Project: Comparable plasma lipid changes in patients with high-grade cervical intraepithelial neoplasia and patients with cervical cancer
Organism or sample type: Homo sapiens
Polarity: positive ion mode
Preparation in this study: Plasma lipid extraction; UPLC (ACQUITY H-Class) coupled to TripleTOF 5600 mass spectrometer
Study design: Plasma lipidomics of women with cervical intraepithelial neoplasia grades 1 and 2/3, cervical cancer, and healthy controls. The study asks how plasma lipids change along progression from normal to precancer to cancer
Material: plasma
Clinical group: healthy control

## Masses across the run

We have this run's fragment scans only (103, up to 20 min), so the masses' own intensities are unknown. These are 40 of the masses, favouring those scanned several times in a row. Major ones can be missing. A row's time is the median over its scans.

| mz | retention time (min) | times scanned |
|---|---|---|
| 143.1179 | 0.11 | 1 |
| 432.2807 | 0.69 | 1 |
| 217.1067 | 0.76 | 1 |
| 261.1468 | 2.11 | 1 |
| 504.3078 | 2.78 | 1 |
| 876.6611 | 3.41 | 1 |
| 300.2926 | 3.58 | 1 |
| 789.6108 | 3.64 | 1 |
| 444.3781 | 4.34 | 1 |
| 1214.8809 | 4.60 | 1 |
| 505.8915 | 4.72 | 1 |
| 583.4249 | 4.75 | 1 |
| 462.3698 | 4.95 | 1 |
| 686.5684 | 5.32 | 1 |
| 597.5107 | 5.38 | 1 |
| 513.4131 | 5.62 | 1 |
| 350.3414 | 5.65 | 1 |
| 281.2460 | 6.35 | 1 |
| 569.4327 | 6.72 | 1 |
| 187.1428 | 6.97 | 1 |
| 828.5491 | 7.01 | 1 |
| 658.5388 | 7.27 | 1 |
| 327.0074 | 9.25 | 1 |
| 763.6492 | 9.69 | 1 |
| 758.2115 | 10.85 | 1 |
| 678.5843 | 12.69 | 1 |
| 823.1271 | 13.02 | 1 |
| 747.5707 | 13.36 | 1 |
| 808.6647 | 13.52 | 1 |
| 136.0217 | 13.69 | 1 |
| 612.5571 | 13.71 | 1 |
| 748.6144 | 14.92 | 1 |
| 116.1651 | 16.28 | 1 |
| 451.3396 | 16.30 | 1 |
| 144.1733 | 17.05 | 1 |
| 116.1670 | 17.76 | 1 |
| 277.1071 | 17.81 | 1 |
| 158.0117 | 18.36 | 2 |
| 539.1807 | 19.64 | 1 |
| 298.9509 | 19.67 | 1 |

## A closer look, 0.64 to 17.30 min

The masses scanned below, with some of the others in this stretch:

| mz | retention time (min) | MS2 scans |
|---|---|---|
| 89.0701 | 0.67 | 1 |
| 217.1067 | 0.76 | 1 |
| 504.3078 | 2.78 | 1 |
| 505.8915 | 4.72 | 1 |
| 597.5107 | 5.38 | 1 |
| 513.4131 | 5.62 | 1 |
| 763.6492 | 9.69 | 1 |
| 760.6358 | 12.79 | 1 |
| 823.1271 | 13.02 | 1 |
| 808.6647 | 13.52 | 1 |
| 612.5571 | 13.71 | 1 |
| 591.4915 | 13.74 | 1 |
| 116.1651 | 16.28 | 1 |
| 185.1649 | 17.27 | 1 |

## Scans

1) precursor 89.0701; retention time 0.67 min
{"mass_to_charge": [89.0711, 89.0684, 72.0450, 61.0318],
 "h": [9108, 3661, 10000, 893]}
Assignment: Likely formula C3H8N2O ([M+H]+, ion C3H9N2O+).
Possible structures for C3H8N2O [M+H]+ (probability):
- beta-alaninamide, NCCC(N)=O: 8%
- alaninamide, CC(N)C(N)=O: 8%
- 1,1-Dimethylurea, CN(C)C(N)=O: 8%
- none of these: 76%
Annotated peaks:
- 72.0450: C3H6NO+ (loss of NH3)
- 89.0711: C3H9N2O+ precursor

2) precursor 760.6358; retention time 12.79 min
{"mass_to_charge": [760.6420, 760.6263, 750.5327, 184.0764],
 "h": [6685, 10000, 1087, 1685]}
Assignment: Tentatively the lipid SM 38:1;O2 (C43H87N2O6P, [M+H]+). What was isolated is the M+1 isotope of that ion.

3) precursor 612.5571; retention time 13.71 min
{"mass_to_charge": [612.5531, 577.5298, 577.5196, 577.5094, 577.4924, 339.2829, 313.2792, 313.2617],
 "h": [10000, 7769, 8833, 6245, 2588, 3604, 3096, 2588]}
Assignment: Best ion formula, uncertain: C37H74NO5+. This scan alone may not settle the call.

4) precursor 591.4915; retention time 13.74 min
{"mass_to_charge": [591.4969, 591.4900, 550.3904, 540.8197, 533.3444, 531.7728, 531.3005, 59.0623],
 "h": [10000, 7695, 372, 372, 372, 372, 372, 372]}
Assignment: Best ion formula, uncertain: C35H68NaO5+. Another ion of the same compound would help confirm this.

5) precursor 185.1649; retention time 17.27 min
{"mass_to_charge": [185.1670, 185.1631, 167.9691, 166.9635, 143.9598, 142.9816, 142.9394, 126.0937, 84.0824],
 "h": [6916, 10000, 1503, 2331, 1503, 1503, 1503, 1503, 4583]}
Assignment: Best ion formula, uncertain: C10H21N2O+. This spectrum alone may not be enough to confirm it.

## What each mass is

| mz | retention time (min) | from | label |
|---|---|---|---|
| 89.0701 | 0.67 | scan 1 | probably C3H8N2O [M+H]+ |
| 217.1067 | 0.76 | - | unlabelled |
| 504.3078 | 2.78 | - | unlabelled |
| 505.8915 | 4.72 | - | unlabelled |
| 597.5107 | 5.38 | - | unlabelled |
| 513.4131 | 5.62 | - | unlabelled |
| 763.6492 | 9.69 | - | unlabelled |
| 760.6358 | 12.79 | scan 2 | perhaps an isotope peak of C43H88N2O6P+ |
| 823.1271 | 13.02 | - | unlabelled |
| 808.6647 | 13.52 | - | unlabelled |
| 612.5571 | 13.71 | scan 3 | tentatively C37H74NO5+ |
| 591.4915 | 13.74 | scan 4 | tentatively C35H68NaO5+ |
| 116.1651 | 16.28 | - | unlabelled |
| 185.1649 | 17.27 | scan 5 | tentatively C10H21N2O+ |